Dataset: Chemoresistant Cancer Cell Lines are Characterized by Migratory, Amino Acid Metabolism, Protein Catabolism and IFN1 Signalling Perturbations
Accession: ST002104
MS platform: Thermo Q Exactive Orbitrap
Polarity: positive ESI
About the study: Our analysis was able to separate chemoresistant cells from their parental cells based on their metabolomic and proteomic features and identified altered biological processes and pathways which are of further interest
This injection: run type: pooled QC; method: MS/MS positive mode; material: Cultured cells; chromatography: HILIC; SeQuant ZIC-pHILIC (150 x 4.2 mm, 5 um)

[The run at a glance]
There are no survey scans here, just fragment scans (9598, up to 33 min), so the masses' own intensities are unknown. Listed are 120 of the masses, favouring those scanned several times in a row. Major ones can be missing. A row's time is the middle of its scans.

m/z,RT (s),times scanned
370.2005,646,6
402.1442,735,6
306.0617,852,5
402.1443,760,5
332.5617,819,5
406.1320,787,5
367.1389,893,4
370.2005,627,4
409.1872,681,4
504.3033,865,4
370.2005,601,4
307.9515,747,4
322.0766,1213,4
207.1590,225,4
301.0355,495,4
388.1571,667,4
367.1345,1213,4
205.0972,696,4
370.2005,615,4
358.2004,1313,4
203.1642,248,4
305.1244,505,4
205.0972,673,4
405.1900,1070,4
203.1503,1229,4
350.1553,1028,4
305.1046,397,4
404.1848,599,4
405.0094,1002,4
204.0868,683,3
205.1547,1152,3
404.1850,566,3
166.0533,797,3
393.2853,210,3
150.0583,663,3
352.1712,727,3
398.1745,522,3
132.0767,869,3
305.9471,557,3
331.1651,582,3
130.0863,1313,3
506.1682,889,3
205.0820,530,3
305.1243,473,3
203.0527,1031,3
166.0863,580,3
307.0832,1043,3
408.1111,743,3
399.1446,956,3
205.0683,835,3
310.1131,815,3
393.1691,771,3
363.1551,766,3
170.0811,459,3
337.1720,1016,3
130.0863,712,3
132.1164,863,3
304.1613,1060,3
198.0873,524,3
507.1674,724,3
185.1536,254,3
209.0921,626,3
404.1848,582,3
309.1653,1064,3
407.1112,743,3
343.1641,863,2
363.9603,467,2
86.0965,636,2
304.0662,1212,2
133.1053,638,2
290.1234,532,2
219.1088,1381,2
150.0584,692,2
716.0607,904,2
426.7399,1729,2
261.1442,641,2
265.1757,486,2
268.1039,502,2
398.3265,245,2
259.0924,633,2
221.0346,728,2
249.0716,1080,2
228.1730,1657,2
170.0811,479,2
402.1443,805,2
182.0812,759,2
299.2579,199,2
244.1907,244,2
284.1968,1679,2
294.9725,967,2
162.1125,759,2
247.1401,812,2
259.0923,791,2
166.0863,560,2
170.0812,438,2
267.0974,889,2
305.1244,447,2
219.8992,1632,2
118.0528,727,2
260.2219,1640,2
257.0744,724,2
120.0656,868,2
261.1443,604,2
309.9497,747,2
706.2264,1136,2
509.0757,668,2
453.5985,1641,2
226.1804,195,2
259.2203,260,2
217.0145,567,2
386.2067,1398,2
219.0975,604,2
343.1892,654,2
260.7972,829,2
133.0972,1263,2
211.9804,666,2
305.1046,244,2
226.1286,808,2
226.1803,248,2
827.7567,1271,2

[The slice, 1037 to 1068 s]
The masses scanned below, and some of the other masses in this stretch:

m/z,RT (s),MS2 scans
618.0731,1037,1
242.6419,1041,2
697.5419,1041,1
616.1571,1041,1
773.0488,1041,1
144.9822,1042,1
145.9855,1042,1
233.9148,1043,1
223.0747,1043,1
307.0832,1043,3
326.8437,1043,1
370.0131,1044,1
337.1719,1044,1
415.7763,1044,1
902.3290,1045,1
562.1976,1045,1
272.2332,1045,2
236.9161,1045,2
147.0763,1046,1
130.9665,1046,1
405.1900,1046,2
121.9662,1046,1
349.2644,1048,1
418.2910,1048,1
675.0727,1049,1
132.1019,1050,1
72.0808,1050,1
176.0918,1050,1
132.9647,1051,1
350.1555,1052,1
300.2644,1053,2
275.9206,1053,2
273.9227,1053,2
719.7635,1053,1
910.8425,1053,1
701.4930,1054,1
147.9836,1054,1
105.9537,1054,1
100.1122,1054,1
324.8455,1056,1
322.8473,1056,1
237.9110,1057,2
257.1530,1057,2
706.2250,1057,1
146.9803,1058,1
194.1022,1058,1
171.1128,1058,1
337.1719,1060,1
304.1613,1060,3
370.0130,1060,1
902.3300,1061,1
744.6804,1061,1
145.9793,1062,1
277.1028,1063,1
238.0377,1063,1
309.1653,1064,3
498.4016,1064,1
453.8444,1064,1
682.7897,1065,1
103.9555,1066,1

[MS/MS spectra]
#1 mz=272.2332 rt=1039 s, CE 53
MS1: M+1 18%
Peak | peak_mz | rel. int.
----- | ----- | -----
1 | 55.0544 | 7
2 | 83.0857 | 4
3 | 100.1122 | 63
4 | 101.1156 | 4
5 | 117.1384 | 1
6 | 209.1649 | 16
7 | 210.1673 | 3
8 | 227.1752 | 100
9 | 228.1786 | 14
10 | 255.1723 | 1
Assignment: Neutral losses: C2H7N to 227.1752. Ranked ion formulas (unconfirmed): C14H30N3O2+ 0.89. If right, neutral C14H29N3O2, [M+H]+. If C14H30N3O2+: peaks explained: 227.1752 C12H23N2O2+, 209.1649 C12H21N2O+, 100.1122 C6H14N+, 55.0544 C4H7+.

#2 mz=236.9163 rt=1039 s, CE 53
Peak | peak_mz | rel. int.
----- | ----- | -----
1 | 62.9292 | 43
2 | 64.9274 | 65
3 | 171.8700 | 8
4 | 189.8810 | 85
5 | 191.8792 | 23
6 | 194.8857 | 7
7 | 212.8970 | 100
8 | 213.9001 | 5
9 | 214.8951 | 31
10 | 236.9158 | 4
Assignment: Reads as inorganic or metal-containing ion. Estimated probability 0.80.

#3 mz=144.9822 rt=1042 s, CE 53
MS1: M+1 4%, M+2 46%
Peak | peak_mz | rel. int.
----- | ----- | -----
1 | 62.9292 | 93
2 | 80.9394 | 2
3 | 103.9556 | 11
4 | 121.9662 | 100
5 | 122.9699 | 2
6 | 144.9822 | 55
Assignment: Reads as inorganic or metal-containing ion. Estimated probability 0.80.

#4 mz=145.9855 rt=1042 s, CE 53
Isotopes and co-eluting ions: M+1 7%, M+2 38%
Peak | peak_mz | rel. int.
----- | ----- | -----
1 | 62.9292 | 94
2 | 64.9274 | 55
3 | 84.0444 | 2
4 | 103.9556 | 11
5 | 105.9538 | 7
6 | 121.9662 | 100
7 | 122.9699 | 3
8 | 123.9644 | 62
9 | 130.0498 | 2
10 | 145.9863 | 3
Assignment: Reads as inorganic or metal-containing ion. Estimated probability 0.80.

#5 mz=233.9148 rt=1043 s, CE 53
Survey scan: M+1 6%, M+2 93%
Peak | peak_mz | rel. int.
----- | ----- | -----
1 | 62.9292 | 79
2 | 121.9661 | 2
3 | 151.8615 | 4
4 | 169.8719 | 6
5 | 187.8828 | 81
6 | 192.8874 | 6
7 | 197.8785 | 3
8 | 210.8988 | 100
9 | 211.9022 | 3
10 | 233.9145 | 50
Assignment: Reads as inorganic or metal-containing ion. Estimated probability 0.80.

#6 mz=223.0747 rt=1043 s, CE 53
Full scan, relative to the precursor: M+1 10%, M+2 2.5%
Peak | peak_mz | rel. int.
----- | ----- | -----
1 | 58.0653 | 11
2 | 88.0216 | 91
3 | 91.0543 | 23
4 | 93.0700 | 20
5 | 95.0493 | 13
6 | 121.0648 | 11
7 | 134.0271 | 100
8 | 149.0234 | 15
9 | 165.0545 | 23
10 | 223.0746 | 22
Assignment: [M+H]+ of C7H14N2O4S, probably Cystathionine, NC(CCSCC(N)C(=O)O)C(=O)O. Estimated probability 0.78.
Fragment ions:
223.0746 C7H15N2O4S+ (precursor)
134.0271 C4H8NO2S+ (loss of C3H7NO2)
95.0493 C6H7O+
93.0700 C7H9+
91.0543 C7H7+
88.0216 C3H6NS+ (loss of C4H9NO4)
58.0653 C3H8N+ (loss of C4H7NO4S)
Chance of each structure for C7H14N2O4S [M+H]+:
Cystathionine, NC(CCSCC(N)C(=O)O)C(=O)O: 0.78
something else: 0.22

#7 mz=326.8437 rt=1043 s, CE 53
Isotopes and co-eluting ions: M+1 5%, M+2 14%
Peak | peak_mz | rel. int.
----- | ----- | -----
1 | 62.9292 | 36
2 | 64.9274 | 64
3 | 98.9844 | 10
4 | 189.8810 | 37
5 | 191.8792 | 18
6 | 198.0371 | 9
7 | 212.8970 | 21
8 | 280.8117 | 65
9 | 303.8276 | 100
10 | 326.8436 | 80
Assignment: Reads as inorganic or metal-containing ion. Estimated probability 0.80.

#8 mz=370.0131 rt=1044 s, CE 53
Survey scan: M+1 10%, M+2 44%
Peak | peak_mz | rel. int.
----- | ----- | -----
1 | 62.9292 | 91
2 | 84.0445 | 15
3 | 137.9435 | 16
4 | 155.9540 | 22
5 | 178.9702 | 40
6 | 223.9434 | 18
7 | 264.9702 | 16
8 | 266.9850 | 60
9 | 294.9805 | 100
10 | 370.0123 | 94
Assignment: Reads as inorganic or metal-containing ion. Estimated probability 0.80.

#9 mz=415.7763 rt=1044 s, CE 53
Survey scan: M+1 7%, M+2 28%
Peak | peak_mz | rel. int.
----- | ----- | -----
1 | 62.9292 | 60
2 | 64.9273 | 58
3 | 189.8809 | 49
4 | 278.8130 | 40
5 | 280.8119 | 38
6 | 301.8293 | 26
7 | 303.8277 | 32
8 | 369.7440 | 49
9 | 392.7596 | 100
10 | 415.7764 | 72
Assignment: Reads as inorganic or metal-containing ion. Estimated probability 0.80.

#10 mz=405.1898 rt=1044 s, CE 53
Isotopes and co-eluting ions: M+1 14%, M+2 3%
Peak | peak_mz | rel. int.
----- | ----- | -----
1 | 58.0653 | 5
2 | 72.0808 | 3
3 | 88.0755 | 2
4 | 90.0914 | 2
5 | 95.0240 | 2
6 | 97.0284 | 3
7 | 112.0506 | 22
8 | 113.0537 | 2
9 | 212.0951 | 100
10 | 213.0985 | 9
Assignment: Ranked ion formulas (unconfirmed): C16H30N4O6P+ 0.55. If right, neutral C16H29N4O6P, [M+H]+. If C16H30N4O6P+: assigned ions: 112.0506 C4H6N3O+, 58.0653 C3H8N+.

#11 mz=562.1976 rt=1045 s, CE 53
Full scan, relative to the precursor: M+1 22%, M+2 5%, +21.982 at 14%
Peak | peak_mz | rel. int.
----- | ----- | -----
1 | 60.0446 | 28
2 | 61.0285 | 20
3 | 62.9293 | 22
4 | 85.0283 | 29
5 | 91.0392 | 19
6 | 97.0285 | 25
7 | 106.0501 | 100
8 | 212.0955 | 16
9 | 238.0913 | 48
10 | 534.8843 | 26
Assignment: Tentative composition C20H36NO17+. Estimated probability 0.89.
Fragment ions:
106.0501 C3H8NO3+
97.0285 C5H5O2+
91.0392 C3H7O3+
85.0283 C4H5O2+
61.0285 C2H5O2+
60.0446 C2H6NO+
Chance of each structure for C20H35NO17 [M+H]+:
NC(COC1OCC(OC2OC(CO)C(O)C(OC3OC(CO)C(O)C(O)C3O)C2O)C(O)C1O)C(=O)O: 0.15
something else: 0.85

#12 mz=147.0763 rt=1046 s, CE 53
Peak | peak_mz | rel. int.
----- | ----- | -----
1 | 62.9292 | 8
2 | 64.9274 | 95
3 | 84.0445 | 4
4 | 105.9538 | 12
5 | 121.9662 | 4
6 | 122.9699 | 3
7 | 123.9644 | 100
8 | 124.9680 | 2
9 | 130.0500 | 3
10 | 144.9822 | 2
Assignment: Tentative composition C5H11N2O3+. The call may need more than this one scan. Some main peaks are unassigned, so the spectrum may be mixed. The spectrum may be mixed.

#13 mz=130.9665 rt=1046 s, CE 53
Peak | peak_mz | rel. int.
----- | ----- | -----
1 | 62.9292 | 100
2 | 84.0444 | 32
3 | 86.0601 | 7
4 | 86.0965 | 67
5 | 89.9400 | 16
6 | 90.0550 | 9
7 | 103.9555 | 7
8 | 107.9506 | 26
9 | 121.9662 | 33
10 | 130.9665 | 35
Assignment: Likely copper adduct ion: CuC3H4N2+. Estimated probability 0.96.

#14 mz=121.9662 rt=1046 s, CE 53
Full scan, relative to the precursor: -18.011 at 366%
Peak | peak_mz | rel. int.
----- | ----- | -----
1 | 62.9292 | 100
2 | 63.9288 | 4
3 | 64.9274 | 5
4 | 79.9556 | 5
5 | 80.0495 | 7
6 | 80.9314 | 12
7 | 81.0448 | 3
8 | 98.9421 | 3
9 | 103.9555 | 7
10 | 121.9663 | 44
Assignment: Reads as inorganic or metal-containing ion. Estimated probability 0.80.

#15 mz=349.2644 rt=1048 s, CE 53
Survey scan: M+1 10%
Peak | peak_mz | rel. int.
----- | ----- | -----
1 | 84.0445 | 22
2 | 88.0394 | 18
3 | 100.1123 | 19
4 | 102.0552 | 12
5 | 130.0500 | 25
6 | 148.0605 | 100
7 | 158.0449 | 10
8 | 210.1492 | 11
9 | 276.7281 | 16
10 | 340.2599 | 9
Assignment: Fragments with one fitting formula: 148.0605 C5H10NO4+, 130.0500 C5H8NO3+, 102.0552 C4H8NO2+, 100.1123 C6H14N+, 88.0394 C3H6NO2+, 84.0445 C4H6NO+.

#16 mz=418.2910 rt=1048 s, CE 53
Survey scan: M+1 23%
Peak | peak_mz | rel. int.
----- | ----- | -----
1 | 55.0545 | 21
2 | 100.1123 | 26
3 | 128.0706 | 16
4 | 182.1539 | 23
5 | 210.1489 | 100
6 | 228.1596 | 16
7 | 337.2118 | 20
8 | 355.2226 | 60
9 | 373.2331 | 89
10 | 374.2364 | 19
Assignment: Neutral losses: C2H7N to 373.2331. Ranked ion formulas (unconfirmed): C20H40N3O6+ 0.64. If right, neutral C20H39N3O6, [M+H]+. If C20H40N3O6+: assigned ions: 373.2331 C18H33N2O6+, 355.2226 C18H31N2O5+, 337.2118 C18H29N2O4+, 228.1596 C12H22NO3+, 210.1489 C12H20NO2+, 182.1539 C11H20NO+, 128.0706 C6H10NO2+, 100.1123 C6H14N+, 55.0545 C4H7+.

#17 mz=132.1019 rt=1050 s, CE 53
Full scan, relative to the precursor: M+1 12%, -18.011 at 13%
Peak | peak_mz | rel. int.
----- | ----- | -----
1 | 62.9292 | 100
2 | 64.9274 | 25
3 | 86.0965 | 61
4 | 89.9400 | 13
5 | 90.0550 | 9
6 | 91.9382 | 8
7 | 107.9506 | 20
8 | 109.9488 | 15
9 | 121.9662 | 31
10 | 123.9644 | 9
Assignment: C6H14NO2+; most likely C6H13NO2 as [M+H]+. No structure assigned. Some main peaks are unassigned, so the spectrum may be mixed.

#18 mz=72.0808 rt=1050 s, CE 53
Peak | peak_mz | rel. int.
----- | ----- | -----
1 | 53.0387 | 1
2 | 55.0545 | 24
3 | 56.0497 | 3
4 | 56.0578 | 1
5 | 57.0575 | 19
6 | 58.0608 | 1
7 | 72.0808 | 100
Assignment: C4H10N+; most likely C4H9N as [M+H]+. No structure assigned. Estimated probability 0.90.
Fragment ions:
72.0808 C4H10N+ (precursor)
56.0497 C3H6N+ (loss of CH4)
55.0545 C4H7+ (loss of NH3)
Chance of each structure:
Pyrrolidine, C1CCNC1 as [M+H]+: 0.24
1-amino-2-methylpropan-2-ol, CC(C)(O)CN as [M+H-H2O]+: 0.05
something else: 0.71

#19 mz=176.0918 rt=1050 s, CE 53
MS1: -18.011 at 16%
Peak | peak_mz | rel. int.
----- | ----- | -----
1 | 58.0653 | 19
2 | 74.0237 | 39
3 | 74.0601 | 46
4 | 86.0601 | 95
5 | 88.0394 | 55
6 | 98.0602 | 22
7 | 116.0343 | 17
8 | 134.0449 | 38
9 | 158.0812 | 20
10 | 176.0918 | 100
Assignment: Composition C7H14NO4+; not identified further. Estimated probability 1.00.
Fragment ions:
176.0918 C7H14NO4+ (precursor)
158.0812 C7H12NO3+ (loss of H2O)
134.0449 C4H8NO4+ (loss of C3H6)
116.0343 C4H6NO3+ (loss of C3H8O)
98.0602 C5H8NO+ (loss of C2H6O3)
88.0394 C3H6NO2+ (loss of C4H8O2)
86.0601 C4H8NO+ (loss of C3H6O3)
74.0601 C3H8NO+ (loss of C4H6O3)
74.0237 C2H4NO2+ (loss of C5H10O2)
58.0653 C3H8N+ (loss of C4H6O4)

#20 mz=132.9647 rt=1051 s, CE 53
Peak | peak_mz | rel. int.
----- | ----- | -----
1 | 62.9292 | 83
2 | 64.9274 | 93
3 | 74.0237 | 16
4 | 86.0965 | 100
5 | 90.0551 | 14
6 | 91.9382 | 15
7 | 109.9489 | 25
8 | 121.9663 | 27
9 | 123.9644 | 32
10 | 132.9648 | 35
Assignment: Not annotated.

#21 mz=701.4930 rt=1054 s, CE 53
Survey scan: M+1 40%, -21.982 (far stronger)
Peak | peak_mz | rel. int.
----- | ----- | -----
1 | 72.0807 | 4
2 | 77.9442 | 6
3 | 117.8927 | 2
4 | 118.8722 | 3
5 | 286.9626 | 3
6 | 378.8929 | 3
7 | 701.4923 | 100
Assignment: Tentative composition C36H66N6NaO6+. Another ion of the same compound would help confirm this.

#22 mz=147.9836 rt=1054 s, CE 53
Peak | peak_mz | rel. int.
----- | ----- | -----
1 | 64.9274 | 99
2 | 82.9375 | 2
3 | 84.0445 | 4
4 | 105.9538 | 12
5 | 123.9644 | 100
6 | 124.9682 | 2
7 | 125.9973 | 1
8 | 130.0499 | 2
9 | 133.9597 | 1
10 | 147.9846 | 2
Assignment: Reads as inorganic or metal-containing ion. Estimated probability 0.80.

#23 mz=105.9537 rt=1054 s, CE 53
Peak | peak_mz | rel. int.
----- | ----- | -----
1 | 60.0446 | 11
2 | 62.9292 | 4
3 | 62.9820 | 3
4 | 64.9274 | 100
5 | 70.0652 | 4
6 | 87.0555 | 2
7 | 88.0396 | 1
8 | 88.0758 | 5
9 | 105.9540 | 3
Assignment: No confident match or formula.

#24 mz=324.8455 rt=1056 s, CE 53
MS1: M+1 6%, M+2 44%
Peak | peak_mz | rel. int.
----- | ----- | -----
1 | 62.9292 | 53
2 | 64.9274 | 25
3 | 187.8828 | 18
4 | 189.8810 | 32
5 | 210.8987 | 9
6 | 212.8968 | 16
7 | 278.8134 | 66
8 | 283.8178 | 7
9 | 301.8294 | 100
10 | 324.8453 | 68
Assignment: Reads as inorganic or metal-containing ion. Estimated probability 0.80.

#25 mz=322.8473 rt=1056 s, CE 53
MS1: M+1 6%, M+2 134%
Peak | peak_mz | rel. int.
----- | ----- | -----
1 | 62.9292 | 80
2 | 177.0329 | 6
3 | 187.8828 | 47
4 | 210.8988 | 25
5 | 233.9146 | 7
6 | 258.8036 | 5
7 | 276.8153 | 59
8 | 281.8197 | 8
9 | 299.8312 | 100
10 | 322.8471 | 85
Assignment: Reads as inorganic or metal-containing ion. Estimated probability 0.80.

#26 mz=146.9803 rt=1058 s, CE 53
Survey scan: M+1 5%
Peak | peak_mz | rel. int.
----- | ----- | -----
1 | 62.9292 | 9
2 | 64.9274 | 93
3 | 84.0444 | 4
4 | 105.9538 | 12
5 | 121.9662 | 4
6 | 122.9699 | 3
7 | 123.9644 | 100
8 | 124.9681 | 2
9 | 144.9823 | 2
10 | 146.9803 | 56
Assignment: Reads as inorganic or metal-containing ion. Estimated probability 0.80.

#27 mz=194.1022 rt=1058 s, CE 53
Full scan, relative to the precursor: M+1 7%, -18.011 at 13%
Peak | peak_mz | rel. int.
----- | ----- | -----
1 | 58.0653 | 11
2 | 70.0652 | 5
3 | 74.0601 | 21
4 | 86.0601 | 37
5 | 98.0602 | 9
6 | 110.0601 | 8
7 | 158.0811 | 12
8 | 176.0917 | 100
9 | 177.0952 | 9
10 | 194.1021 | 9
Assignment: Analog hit: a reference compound | CCCNC(C=O)C(O)C(O)C(O)CO | [M+H]+ | delta -28.0313 | -C2H4. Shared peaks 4, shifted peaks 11. That gives C7H15NO5 ([M+H]+). Treat the relationship as a lead only.
Fragment ions:
194.1021 C7H16NO5+ (precursor)
176.0917 C7H14NO4+ (loss of H2O)
158.0811 C7H12NO3+ (loss of 2 H2O)
110.0601 C6H8NO+
98.0602 C5H8NO+
86.0601 C4H8NO+ (loss of C3H8O4)
74.0601 C3H8NO+ (loss of C4H8O4)
70.0652 C4H8N+ (loss of C3H8O5)
58.0653 C3H8N+ (loss of C4H8O5)

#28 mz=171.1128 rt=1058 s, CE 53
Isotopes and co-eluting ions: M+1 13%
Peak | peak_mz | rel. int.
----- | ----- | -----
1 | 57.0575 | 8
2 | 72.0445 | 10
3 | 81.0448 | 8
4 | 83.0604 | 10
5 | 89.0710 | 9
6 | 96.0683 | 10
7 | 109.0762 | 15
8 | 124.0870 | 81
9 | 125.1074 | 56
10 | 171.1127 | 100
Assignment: Composition C8H15N2O2+; not identified further. Estimated probability 0.99.
Fragment ions:
171.1127 C8H15N2O2+ (precursor)
125.1074 C7H13N2+ (loss of CH2O2)
109.0762 C6H9N2+ (loss of C2H6O2)
89.0710 C3H9N2O+ (loss of C5H6O)
83.0604 C4H7N2+ (loss of C4H8O2)
81.0448 C4H5N2+ (loss of C4H10O2)
72.0445 C3H6NO+ (loss of C5H9NO)

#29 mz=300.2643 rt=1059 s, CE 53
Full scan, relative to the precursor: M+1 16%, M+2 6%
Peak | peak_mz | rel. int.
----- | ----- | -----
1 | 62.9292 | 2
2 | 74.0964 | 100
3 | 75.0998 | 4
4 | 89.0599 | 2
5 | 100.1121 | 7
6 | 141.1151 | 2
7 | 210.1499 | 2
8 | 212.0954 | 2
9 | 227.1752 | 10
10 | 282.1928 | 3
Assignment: Ranked ion formulas (unconfirmed): C16H34N3O2+ 0.73. If right, neutral C16H33N3O2, [M+H]+. If C16H34N3O2+: assigned ions: 227.1752 C12H23N2O2+, 100.1121 C6H14N+, 74.0964 C4H12N+.

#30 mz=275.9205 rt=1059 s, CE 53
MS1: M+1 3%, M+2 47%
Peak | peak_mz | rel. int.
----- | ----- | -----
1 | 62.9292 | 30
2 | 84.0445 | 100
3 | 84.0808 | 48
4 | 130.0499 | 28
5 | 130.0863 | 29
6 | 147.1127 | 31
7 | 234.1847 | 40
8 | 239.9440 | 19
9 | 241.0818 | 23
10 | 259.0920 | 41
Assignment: Reads as inorganic or metal-containing ion. This scan alone may not settle the call. Estimated probability 0.78.

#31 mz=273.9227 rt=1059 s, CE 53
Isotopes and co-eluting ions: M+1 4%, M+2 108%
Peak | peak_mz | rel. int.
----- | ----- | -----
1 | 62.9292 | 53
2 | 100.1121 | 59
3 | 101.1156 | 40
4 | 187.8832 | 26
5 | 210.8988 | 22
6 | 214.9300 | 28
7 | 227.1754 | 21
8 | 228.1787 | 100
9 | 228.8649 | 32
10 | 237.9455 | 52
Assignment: Reads as inorganic or metal-containing ion. Estimated probability 0.80.

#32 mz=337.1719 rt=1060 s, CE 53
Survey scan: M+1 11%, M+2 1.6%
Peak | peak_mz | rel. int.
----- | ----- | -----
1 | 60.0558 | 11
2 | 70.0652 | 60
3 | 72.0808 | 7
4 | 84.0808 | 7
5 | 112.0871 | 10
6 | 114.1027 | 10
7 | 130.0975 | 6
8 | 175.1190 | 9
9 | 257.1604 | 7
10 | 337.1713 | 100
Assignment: C12H25N4O7+; most likely C12H24N4O7 as [M+H]+. No structure assigned. Estimated probability 0.98.
Fragment ions:
337.1713 C12H25N4O7+ (precursor)
257.1604 C11H21N4O3+ (loss of CH4O4)
175.1190 C6H15N4O2+ (loss of C6H10O5)
130.0975 C5H12N3O+
114.1027 C5H12N3+
112.0871 C5H10N3+
84.0808 C5H10N+
72.0808 C4H10N+
70.0652 C4H8N+
Chance of each structure for C12H24N4O7 [M+H]+:
N2-Fructopyranosylarginine, N=C(N)NCCCC(NCC1(O)OCC(O)C(O)C1O)C(=O)O: 0.22
NC(N)=NCCCC(NCC(=O)C(O)C(O)C(O)CO)C(=O)O: 0.09
NC(N)=NCCCC(NC1C(O)OC(CO)C(O)C1O)C(=O)O: 0.05
something else: 0.64

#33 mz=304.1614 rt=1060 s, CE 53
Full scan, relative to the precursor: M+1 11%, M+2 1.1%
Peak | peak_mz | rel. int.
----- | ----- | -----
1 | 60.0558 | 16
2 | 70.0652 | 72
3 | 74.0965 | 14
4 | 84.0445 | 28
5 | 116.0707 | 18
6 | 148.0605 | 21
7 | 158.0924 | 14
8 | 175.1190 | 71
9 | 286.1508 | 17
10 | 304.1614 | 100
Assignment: C11H22N5O5+; most likely C11H21N5O5 as [M+H]+. No structure assigned. Estimated probability 0.96. Class: Carboxylic acids and derivatives.
Fragment ions:
304.1614 C11H22N5O5+ (precursor)
286.1508 C11H20N5O4+ (loss of H2O)
175.1190 C6H15N4O2+ (loss of C5H7NO3)
158.0924 C6H12N3O2+ (loss of C5H10N2O3)
148.0605 C5H10NO4+ (loss of C6H12N4O)
116.0707 C5H10NO2+ (loss of C6H12N4O3)
84.0445 C4H6NO+
74.0965 C4H12N+
70.0652 C4H8N+
Chance of each structure for C11H21N5O5 [M+H]+:
gamma-Glutamylarginine, N=C(N)NCCCC(NC(=O)CCC(N)C(=O)O)C(=O)O: 0.45
something else: 0.55

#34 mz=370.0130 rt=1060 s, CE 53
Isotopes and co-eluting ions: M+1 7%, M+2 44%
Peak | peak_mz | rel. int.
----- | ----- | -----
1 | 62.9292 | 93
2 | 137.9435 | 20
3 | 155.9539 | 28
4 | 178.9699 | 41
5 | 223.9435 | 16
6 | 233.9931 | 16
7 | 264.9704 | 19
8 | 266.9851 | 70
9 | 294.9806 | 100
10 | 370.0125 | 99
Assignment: Reads as inorganic or metal-containing ion. Estimated probability 0.80.

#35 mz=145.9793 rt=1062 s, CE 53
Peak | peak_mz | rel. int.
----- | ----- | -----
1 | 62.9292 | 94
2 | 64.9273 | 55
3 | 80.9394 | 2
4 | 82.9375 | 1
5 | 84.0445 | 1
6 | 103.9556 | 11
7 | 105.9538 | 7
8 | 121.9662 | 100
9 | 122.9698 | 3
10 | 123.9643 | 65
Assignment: Reads as inorganic or metal-containing ion. Estimated probability 0.80. The spectrum may be mixed.

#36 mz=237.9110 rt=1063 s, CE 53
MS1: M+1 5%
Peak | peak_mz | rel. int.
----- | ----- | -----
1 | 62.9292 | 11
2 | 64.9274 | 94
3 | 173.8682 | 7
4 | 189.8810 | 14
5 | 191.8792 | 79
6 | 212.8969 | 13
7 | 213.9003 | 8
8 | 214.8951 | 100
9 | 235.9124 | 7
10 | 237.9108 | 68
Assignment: Reads as inorganic or metal-containing ion. Estimated probability 0.80.

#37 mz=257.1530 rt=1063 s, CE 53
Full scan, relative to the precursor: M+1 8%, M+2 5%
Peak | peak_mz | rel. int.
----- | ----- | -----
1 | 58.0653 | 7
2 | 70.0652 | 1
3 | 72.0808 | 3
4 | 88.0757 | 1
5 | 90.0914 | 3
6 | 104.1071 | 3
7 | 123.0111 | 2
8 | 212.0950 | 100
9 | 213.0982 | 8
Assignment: Neutral losses: C2H7N to 212.0950. Fragments with one fitting formula: 58.0653 C3H8N+.

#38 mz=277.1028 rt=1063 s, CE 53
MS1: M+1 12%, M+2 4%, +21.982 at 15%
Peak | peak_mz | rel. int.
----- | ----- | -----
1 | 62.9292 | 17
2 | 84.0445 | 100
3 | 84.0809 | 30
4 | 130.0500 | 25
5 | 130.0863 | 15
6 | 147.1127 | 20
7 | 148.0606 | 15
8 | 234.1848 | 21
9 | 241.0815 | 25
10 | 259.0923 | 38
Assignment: Composition C10H17N2O7+; not identified further. Estimated probability 0.97.
Fragment ions:
259.0923 C10H15N2O6+ (loss of H2O)
241.0815 C10H13N2O5+ (loss of 2 H2O)
148.0606 C5H10NO4+ (loss of C5H7NO3)
147.1127 C6H15N2O2+ (loss of C4H2O5)
130.0863 C6H12NO2+ (loss of C4H5NO5)
130.0500 C5H8NO3+ (loss of C5H9NO4)
84.0809 C5H10N+ (loss of C5H7NO7)
84.0445 C4H6NO+ (loss of C6H11NO6)

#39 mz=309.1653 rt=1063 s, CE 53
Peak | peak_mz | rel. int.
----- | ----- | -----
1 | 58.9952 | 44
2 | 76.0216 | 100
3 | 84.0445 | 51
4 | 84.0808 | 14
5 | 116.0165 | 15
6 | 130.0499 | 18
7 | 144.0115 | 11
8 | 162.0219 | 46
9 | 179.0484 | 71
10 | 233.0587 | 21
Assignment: Tentative composition C12H25N2O7+. The call may need more than this one scan. Some main peaks are unassigned, so the spectrum may be mixed. The spectrum may be mixed.

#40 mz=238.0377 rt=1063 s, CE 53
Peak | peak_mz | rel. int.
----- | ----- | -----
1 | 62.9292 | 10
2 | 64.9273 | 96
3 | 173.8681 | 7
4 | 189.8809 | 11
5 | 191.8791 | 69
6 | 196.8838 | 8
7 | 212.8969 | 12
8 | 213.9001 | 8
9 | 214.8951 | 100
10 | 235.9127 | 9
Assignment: Reads as inorganic or metal-containing ion. Estimated probability 0.65. The spectrum may be mixed.

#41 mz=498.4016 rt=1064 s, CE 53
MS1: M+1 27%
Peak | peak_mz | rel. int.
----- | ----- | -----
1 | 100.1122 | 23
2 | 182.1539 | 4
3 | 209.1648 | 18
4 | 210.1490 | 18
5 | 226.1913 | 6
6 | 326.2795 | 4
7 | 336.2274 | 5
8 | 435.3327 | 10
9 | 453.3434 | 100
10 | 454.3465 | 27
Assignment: Neutral losses: C2H7N to 453.3434. Fragments with one fitting formula: 100.1122 C6H14N+.

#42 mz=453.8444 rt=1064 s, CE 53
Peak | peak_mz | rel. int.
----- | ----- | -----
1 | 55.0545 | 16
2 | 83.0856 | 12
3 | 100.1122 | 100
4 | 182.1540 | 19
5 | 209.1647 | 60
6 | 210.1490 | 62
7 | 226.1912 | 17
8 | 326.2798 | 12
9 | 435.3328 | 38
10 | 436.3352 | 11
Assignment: Fragments with one fitting formula: 100.1122 C6H14N+, 83.0856 C6H11+, 55.0545 C4H7+. The spectrum may be mixed.

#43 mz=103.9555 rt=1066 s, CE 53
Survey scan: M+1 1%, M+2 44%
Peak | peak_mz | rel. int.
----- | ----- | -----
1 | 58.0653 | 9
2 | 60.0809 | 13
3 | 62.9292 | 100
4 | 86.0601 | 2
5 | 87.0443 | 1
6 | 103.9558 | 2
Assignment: No annotation.

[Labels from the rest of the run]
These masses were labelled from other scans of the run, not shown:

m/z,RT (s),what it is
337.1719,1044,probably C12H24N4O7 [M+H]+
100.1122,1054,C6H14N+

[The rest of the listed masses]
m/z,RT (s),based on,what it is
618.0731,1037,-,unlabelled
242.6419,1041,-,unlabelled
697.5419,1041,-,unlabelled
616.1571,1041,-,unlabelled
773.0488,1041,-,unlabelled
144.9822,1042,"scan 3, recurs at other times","probably an inorganic or metal-containing ion (perhaps background, or a peak's tail)"
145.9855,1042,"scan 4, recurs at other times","probably an inorganic or metal-containing ion (perhaps background, or a peak's tail)"
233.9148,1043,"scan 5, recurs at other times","probably an inorganic or metal-containing ion (perhaps background, or a peak's tail)"
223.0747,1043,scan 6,"likely Cystathionine, C7H14N2O4S [M+H]+"
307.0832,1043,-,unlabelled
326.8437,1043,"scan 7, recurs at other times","probably an inorganic or metal-containing ion (perhaps background, or a peak's tail)"
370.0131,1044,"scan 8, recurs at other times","probably an inorganic or metal-containing ion (perhaps background, or a peak's tail)"
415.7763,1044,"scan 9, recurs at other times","probably an inorganic or metal-containing ion (perhaps background, or a peak's tail)"
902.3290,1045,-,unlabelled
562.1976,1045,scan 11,tentatively C20H36NO17+
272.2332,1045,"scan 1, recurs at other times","unlabelled (perhaps background, or a peak's tail)"
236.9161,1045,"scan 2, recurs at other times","probably an inorganic or metal-containing ion (perhaps background, or a peak's tail)"
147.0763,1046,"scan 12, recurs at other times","tentatively C5H11N2O3+ (the spectrum may be mixed) (perhaps background, or a peak's tail)"
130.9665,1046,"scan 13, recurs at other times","probably a copper adduct ion (perhaps background, or a peak's tail)"
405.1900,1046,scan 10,unlabelled
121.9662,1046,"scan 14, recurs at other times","probably an inorganic or metal-containing ion (perhaps background, or a peak's tail)"
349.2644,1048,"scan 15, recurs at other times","unlabelled (perhaps background, or a peak's tail)"
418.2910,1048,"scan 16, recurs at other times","unlabelled (perhaps background, or a peak's tail)"
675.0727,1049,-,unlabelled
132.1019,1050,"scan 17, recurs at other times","probably C6H13NO2 [M+H]+ (the spectrum may be mixed) (perhaps background, or a peak's tail)"
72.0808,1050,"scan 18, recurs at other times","probably C4H9N [M+H]+ (perhaps background, or a peak's tail)"
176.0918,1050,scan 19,C7H14NO4+
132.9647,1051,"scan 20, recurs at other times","unlabelled (perhaps background, or a peak's tail)"
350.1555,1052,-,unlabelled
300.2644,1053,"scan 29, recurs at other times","unlabelled (perhaps background, or a peak's tail)"
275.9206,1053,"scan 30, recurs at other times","probably an inorganic or metal-containing ion (perhaps background, or a peak's tail)"
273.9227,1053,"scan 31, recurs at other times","probably an inorganic or metal-containing ion (perhaps background, or a peak's tail)"
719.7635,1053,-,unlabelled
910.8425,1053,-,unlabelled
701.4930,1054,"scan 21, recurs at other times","tentatively C36H66N6NaO6+ (perhaps background, or a peak's tail)"
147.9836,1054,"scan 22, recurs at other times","probably an inorganic or metal-containing ion (perhaps background, or a peak's tail)"
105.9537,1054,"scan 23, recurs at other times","unlabelled (perhaps background, or a peak's tail)"
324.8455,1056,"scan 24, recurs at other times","probably an inorganic or metal-containing ion (perhaps background, or a peak's tail)"
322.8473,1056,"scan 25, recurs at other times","probably an inorganic or metal-containing ion (perhaps background, or a peak's tail)"
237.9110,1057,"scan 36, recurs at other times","probably an inorganic or metal-containing ion (perhaps background, or a peak's tail)"
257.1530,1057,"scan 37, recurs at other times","unlabelled (perhaps background, or a peak's tail)"
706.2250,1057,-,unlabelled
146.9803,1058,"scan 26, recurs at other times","probably an inorganic or metal-containing ion (perhaps background, or a peak's tail)"
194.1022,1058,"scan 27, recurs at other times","probably C7H15NO5 [M+H]+ (perhaps background, or a peak's tail)"
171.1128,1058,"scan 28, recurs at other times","C8H15N2O2+ (perhaps background, or a peak's tail)"
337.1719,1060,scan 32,probably C12H24N4O7 [M+H]+
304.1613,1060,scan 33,probably C11H21N5O5 [M+H]+
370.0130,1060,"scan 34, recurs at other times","probably an inorganic or metal-containing ion (perhaps background, or a peak's tail)"
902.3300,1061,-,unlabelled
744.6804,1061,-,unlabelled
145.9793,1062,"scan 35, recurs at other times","probably an inorganic or metal-containing ion (perhaps background, or a peak's tail)"
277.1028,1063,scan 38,C10H17N2O7+
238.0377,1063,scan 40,probably an inorganic or metal-containing ion
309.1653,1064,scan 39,tentatively C12H25N2O7+ (the spectrum may be mixed)
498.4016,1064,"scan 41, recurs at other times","unlabelled (perhaps background, or a peak's tail)"
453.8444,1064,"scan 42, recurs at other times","unlabelled (perhaps background, or a peak's tail)"
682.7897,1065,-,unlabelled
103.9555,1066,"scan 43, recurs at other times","unlabelled (perhaps background, or a peak's tail)"